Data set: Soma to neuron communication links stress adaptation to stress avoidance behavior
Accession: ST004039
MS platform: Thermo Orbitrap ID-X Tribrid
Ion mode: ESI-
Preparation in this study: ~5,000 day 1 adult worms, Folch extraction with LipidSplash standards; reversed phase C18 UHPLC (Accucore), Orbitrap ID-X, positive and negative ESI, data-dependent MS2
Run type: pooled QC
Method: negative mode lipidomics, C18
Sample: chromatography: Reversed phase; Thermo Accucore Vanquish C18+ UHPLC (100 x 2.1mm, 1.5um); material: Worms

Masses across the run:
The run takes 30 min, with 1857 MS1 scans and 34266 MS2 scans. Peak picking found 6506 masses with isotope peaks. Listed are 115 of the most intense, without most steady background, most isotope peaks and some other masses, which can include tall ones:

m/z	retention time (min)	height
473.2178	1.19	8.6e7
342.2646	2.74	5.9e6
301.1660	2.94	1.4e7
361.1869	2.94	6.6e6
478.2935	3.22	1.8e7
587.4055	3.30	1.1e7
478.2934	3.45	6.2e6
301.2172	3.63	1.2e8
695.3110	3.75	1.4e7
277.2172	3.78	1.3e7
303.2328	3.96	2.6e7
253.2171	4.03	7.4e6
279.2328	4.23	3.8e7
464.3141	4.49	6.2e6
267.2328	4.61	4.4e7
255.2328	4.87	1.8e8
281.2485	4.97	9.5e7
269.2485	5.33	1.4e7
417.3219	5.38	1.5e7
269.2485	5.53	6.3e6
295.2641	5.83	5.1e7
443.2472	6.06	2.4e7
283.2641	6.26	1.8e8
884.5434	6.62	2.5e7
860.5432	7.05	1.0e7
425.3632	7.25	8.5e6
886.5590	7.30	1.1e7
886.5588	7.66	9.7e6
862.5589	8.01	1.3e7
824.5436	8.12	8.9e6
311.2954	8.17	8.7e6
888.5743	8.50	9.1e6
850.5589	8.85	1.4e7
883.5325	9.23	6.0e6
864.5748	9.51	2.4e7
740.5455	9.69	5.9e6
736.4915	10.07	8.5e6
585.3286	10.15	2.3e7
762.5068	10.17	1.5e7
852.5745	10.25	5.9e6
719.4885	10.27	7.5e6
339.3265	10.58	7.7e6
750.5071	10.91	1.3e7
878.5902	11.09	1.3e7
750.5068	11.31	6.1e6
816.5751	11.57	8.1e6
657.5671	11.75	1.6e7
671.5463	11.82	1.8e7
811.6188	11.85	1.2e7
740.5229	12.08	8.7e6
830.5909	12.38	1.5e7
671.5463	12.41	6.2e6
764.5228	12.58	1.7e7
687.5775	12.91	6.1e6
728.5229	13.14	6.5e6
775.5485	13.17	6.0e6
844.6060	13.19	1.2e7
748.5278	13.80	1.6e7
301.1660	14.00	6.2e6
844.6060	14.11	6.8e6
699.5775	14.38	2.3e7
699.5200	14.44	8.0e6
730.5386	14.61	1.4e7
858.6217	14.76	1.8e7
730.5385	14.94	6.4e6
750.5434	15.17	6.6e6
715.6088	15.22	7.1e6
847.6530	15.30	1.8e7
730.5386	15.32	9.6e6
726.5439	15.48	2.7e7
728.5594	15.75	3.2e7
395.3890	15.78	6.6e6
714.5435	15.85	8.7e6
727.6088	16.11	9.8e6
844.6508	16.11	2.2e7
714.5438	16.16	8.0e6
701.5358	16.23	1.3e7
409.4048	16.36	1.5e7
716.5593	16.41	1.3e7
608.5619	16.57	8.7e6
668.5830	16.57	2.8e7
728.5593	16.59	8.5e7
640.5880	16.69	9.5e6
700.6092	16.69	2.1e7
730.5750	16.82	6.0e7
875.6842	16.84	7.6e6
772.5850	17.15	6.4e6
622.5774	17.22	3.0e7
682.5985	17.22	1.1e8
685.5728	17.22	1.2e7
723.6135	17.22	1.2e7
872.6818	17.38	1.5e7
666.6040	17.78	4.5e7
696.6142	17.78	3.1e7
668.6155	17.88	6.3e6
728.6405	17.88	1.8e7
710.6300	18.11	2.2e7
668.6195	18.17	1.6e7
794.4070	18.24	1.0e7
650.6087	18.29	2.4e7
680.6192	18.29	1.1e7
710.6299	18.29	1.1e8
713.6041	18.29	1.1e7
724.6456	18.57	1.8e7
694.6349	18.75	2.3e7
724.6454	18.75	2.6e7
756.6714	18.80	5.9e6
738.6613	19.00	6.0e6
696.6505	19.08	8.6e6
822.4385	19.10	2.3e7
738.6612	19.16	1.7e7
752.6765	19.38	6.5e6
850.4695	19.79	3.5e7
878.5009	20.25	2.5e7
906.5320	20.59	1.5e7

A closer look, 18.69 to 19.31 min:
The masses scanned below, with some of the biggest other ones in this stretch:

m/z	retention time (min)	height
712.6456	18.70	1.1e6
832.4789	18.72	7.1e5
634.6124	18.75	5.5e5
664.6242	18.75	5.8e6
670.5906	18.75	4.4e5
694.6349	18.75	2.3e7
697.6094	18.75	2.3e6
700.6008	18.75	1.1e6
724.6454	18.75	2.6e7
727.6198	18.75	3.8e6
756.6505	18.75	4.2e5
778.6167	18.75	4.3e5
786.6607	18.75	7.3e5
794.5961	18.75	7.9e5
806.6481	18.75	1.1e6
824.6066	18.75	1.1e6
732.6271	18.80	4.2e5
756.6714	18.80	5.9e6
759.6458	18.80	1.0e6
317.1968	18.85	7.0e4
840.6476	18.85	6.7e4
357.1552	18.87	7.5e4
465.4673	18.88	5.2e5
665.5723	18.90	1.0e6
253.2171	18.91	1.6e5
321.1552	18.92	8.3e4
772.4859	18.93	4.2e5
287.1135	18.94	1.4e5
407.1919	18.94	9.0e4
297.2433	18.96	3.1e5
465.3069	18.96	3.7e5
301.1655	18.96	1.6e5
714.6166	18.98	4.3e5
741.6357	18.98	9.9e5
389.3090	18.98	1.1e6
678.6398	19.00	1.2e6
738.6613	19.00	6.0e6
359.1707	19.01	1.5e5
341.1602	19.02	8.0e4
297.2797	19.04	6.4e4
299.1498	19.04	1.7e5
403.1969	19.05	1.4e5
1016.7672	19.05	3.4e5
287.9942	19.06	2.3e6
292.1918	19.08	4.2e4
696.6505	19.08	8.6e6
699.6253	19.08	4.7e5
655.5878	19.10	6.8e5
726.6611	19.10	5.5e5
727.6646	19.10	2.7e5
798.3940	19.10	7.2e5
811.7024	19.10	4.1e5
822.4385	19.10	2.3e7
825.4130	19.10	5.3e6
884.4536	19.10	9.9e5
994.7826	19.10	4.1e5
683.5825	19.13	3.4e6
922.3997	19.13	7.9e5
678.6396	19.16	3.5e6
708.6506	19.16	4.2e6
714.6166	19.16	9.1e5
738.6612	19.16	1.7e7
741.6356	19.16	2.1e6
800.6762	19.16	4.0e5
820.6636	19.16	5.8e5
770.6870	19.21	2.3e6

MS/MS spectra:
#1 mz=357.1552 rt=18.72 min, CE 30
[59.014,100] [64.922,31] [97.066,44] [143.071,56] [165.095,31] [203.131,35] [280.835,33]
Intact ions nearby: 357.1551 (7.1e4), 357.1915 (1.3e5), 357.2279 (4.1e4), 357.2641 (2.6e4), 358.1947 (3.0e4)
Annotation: Composition C17H25O8-; not identified further. (p = 0.96).
Fragment ions: 143.071: C7H11O3- | 97.066: C6H9O- | 59.014: C2H3O2-

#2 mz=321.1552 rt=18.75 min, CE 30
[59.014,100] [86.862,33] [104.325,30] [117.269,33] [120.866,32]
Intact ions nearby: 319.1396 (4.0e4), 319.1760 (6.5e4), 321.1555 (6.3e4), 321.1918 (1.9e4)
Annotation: Ion formula probably C14H25O8-. Much of the strong signal is not assigned to this ion.

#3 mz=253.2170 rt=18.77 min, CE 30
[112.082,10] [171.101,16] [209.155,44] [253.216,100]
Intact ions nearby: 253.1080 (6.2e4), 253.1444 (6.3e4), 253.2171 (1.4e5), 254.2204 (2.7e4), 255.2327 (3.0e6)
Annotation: Composition C16H29O2-; not identified further. May be an in-source fragment. (p = 1.00).
Fragment ions: 253.216: precursor | 209.155: C13H21O2- (C3H8 lost)

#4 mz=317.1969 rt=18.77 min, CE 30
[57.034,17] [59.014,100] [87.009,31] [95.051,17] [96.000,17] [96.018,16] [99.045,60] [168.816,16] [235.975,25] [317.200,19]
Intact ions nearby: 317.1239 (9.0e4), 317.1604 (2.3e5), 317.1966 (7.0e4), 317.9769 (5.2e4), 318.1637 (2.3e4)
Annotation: Ion formula probably C16H29O6-. (p = 0.61) The spectrum may be mixed.
Fragment ions: 317.200: precursor | 99.045: C5H7O2- | 95.051: C6H7O- | 87.009: C3H3O3- | 59.014: C2H3O2- | 57.034: C3H5O-

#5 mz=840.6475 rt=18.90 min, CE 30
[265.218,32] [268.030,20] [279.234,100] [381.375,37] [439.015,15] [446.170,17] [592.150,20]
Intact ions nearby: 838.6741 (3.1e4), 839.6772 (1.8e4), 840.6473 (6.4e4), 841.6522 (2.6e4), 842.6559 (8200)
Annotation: Ion formula probably C48H91NO8P-.
Fragment ions: 279.234: C18H31O2-

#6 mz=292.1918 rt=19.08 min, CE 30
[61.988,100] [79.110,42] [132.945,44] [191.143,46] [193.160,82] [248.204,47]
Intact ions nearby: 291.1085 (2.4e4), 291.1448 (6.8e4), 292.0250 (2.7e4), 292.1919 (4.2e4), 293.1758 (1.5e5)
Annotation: Composition C17H26NO3-; not identified further. A better scan would help confirm this. (p = 0.91).
Fragment ions: 193.160: C13H21O- (C4H5NO2 lost)

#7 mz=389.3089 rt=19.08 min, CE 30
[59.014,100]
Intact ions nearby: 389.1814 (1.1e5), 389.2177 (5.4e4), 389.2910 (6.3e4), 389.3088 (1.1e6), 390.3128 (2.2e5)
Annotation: Candidate ion formulas, none certain: C22H45O3S-, score 0.36.

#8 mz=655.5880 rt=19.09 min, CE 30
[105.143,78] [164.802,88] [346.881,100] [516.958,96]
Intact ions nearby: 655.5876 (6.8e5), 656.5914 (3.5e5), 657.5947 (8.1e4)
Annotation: Reads as inorganic or metal-containing ion. (p = 0.65)

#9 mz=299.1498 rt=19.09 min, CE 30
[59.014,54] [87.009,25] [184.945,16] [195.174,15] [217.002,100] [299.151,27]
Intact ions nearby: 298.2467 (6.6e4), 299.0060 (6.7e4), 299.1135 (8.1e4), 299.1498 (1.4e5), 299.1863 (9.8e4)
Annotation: Ion formula probably C15H23O6-. This ion alone may not settle the call. The spectrum may be mixed.

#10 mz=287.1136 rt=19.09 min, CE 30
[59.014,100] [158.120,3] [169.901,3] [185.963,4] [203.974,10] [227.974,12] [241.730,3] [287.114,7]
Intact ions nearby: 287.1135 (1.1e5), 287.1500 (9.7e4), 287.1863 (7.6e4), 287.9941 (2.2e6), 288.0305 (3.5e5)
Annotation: Candidate ion formulas, none certain: C10H20FO8-, score 0.68; C13H19O7-, score 0.32. The spectrum may be mixed.

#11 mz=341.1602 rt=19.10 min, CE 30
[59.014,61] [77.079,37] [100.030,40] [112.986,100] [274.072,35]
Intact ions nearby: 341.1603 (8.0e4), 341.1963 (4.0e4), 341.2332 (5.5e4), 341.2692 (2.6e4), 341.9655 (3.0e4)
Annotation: Ion formula probably C17H25O7-. A better scan would help confirm this. Much of the strong signal is not assigned to this ion. The spectrum may be mixed.

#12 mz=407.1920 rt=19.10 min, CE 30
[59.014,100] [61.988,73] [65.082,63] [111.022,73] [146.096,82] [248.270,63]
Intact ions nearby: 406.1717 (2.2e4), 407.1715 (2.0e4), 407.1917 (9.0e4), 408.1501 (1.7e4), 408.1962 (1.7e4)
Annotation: Ion formula probably C18H31O10-. This ion alone may not settle the call. Much of the strong signal is not assigned to this ion.

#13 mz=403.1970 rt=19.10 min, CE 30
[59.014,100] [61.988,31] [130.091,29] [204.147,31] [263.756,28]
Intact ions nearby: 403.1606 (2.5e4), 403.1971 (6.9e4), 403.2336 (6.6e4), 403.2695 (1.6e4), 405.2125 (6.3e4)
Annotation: Composition C19H31O9-; not identified further. A better scan would help confirm this. The spectrum may be mixed.

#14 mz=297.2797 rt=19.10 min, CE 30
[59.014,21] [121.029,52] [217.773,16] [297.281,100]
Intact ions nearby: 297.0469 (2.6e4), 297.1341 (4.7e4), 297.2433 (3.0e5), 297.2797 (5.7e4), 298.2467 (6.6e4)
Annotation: Ion formula probably C19H37O2-. The spectrum may be mixed.

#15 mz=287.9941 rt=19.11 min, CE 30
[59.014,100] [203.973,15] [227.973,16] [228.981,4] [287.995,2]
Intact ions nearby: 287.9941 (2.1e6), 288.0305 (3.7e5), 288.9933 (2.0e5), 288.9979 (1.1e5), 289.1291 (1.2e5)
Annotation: Losses from the precursor: C2H4O2 to 227.973. Candidate ion formulas, none certain: C8H8N3O5P2-, score 0.62; C6H11NO8PS-, score 0.18. The first would be C8H9N3O5P2 as [M-H]-. If C8H8N3O5P2-: assigned product ions: 227.973 C6H4N3O3P2-, 203.973 C4H4N3O3P2-, 59.014 C2H3O2-.

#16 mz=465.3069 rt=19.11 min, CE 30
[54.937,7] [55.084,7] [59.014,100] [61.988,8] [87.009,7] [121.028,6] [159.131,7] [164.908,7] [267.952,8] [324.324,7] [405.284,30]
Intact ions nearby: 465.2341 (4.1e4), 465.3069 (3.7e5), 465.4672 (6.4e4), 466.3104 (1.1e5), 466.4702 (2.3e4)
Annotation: Unassigned.

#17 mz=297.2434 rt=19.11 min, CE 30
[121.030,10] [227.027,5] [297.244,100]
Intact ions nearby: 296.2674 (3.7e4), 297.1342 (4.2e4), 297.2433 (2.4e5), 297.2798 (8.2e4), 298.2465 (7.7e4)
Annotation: Composition C18H33O3-; not identified further. A better scan would help confirm this.

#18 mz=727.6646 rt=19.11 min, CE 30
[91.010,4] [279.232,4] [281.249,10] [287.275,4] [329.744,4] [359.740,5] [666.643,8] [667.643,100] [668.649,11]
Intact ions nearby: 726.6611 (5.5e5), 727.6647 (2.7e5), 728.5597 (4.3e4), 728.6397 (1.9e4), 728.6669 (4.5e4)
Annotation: Ion formula probably C44H88NO6-. What was isolated is the M+1 isotope of that ion.

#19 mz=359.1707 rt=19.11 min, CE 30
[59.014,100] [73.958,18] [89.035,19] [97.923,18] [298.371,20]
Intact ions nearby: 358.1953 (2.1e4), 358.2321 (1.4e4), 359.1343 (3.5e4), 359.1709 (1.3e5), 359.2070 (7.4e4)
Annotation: Ion formula probably C17H27O8-. (p = 0.69).
Fragment ions: 59.014: C2H3O2-

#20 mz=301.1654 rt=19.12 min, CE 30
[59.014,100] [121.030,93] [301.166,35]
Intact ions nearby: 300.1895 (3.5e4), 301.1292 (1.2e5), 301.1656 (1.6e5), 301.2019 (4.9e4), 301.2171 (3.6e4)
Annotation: Ion formula probably C15H25O6-. (p = 0.62) The spectrum may be mixed.
Fragment ions: 301.166: precursor | 121.030: C7H5O2- | 59.014: C2H3O2-

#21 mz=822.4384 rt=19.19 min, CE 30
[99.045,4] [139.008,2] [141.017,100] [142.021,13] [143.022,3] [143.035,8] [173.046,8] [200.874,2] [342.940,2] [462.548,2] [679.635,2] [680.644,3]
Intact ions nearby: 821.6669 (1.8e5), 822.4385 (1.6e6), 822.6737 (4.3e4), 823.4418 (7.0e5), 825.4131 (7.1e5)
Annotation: Unknown.

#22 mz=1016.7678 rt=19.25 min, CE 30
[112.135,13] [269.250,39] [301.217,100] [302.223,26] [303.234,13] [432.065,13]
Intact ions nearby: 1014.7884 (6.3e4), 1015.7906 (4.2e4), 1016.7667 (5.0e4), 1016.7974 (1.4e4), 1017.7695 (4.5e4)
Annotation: Tentatively CCC=CCC=CCC=CCC=CCC=CCCCC(=O)OC(COC(=O)CCCCCCCCCCCCCCCC)COP(=O)(O)OCCNC(=O)CCCCCCCCCCCCCCCCC or a related isomer (C60H108NO9P, [M-H]-). (p = 0.51).
Fragment ions: 303.234: C20H31O2- | 301.217: C20H29O2-
Structure candidates for C60H108NO9P [M-H]-, most likely first: CCC=CCC=CCC=CCC=CCC=CCCCC(=O)OC(COC(=O)CCCCCCCCCCCCCCCC)COP(=O)(O)OCCNC(=O)CCCCCCCCCCCCCCCCC: 0.39 | CCC=CCC=CCC=CCC=CCC=CCCCC(=O)OCC(COP(=O)(O)OCCNC(=O)CCCCCCCCCCCCCCCCC)OC(=O)CCCCCCCCCCCCCCCC: 0.13 | CCC=CCC=CCC=CCC=CCC=CCCCC(=O)OCC(COP(=O)(O)OCCNC(=O)CCCCCCCCCCCCCCC)OC(=O)CCCCCCCCCCCCCCCCCC: 0.05 | other: 0.43

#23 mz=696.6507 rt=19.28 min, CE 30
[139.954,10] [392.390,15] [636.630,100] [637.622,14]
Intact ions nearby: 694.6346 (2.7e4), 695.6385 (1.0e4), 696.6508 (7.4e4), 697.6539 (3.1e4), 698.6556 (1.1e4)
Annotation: [M+CH3COO]- of Cer 41:0;O2, C41H83NO3. (p = 0.92).
Fragment ions: 636.630: C41H82NO3- (C2H4O2 lost) | 392.390: C26H50NO-

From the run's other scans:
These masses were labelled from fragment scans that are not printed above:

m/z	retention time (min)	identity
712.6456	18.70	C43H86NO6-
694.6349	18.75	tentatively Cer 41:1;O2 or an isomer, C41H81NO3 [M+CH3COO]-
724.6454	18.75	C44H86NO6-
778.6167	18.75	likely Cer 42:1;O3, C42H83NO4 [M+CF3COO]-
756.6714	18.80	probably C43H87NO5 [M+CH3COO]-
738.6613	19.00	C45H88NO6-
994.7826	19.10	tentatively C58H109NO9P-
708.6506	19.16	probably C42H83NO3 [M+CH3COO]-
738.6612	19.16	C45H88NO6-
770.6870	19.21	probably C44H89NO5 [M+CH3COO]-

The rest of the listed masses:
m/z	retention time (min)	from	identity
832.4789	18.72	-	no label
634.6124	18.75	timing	probably [M-H]- of the molecule that gives 694.6349 (tentatively Cer 41:1;O2 or an isomer)
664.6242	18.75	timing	probably [M-H]- of the molecule that gives 778.6167 (likely Cer 42:1;O3)
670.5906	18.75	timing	probably [M+Cl]- of the molecule that gives 694.6349 (tentatively Cer 41:1;O2 or an isomer)
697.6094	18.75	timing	probably [M+NO3]- of the molecule that gives 694.6349 (tentatively Cer 41:1;O2 or an isomer)
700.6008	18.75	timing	probably [M+Cl]- of the molecule that gives 778.6167 (likely Cer 42:1;O3)
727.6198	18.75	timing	probably [M+NO3]- of the molecule that gives 778.6167 (likely Cer 42:1;O3)
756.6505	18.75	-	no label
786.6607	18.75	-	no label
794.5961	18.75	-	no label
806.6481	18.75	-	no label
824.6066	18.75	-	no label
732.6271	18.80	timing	probably [M+Cl]- of the molecule that gives 756.6714 (C43H87NO5)
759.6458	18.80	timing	probably [M+NO3]- of the molecule that gives 756.6714 (C43H87NO5)
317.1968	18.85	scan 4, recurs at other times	tentatively C16H29O6- (the spectrum may be mixed) (perhaps background, or a peak's tail)
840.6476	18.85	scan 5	tentatively C48H91NO8P-
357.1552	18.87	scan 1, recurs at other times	C17H25O8- (perhaps background, or a peak's tail)
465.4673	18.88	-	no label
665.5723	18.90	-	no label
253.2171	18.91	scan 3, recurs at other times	C16H29O2- (perhaps background, or a peak's tail)
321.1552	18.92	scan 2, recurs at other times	tentatively C14H25O8- (the spectrum may be mixed) (perhaps background, or a peak's tail)
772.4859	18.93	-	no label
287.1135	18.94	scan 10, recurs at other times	no label (perhaps background, or a peak's tail)
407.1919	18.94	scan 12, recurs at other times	tentatively C18H31O10- (the spectrum may be mixed) (perhaps background, or a peak's tail)
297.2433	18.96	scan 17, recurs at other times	probably C18H33O3- (perhaps background, or a peak's tail)
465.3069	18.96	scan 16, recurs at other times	no label (perhaps background, or a peak's tail)
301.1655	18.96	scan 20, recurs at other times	tentatively C15H25O6- (the spectrum may be mixed) (perhaps background, or a peak's tail)
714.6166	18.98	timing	probably [M+Cl]- of the molecule that gives 738.6613 (C43H85NO4)
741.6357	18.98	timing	probably [M+NO3]- of the molecule that gives 738.6613 (C43H85NO4)
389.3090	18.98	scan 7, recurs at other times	no label (perhaps background, or a peak's tail)
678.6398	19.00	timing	probably [M-H]- of the molecule that gives 738.6613 (C43H85NO4)
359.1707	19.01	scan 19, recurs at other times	tentatively C17H27O8- (perhaps background, or a peak's tail)
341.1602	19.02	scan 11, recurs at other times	tentatively C17H25O7- (the spectrum may be mixed) (perhaps background, or a peak's tail)
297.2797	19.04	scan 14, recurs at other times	tentatively C19H37O2- (the spectrum may be mixed) (perhaps background, or a peak's tail)
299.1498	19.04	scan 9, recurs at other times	tentatively C15H23O6- (the spectrum may be mixed) (perhaps background, or a peak's tail)
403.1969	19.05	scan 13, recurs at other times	probably C19H31O9- (the spectrum may be mixed) (perhaps background, or a peak's tail)
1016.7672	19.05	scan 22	tentatively CCC=CCC=CCC=CCC=CCC=CCCCC(=O)OC(COC(=O)CCCCCCCCCCCCCCCC)COP(=O)(O)OCCNC(=O)CCCCCCCCCCCCCCCCC or an isomer, C60H108NO9P [M-H]-
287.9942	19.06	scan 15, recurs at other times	no label (perhaps background, or a peak's tail)
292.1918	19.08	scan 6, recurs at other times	probably C17H26NO3- (perhaps background, or a peak's tail)
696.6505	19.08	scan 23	Cer 41:0;O2, C41H83NO3 [M+CH3COO]-
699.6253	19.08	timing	probably [M+NO3]- of the molecule that gives 696.6505 (Cer 41:0;O2)
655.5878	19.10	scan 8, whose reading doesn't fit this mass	no label
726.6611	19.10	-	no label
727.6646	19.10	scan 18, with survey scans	probably an isotope peak of 726.6611
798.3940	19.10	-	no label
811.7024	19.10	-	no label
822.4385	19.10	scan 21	no label
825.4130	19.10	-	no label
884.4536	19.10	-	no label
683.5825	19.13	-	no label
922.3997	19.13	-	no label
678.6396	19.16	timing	probably [M-H]- of the molecule that gives 738.6612 (C43H85NO4)
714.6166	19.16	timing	probably [M+Cl]- of the molecule that gives 738.6612 (C43H85NO4)
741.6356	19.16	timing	probably [M+NO3]- of the molecule that gives 738.6612 (C43H85NO4)
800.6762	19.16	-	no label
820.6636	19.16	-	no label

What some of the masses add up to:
- At 18.75 min, 4 masses probably come from one molecule, likely Cer 42:1;O3 (C42H83NO4): 778.6167 [M+CF3COO]-, 664.6242 [M-H]-, 700.6008 [M+Cl]- and 727.6198 [M+NO3]-.
- At 18.75 min, 4 masses probably come from one molecule, tentatively Cer 41:1;O2 or an isomer (C41H81NO3): 694.6349 [M+CH3COO]-, 634.6124 [M-H]-, 670.5906 [M+Cl]- and 697.6094 [M+NO3]-.
- At 18.80 min, 3 masses probably come from one molecule, C43H87NO5: 756.6714 [M+CH3COO]-, 732.6271 [M+Cl]- and 759.6458 [M+NO3]-.
- At 19.00 min, 4 masses probably come from one molecule, C43H85NO4: 738.6613 [M+CH3COO]-, 678.6398 [M-H]-, 714.6166 [M+Cl]- and 741.6357 [M+NO3]-.
- At 19.08 min, 2 masses probably come from one molecule, Cer 41:0;O2 (C41H83NO3): 696.6505 [M+CH3COO]- and 699.6253 [M+NO3]-.
- At 19.16 min, 4 masses probably come from one molecule, C43H85NO4: 738.6612 [M+CH3COO]-, 678.6396 [M-H]-, 714.6166 [M+Cl]- and 741.6356 [M+NO3]-.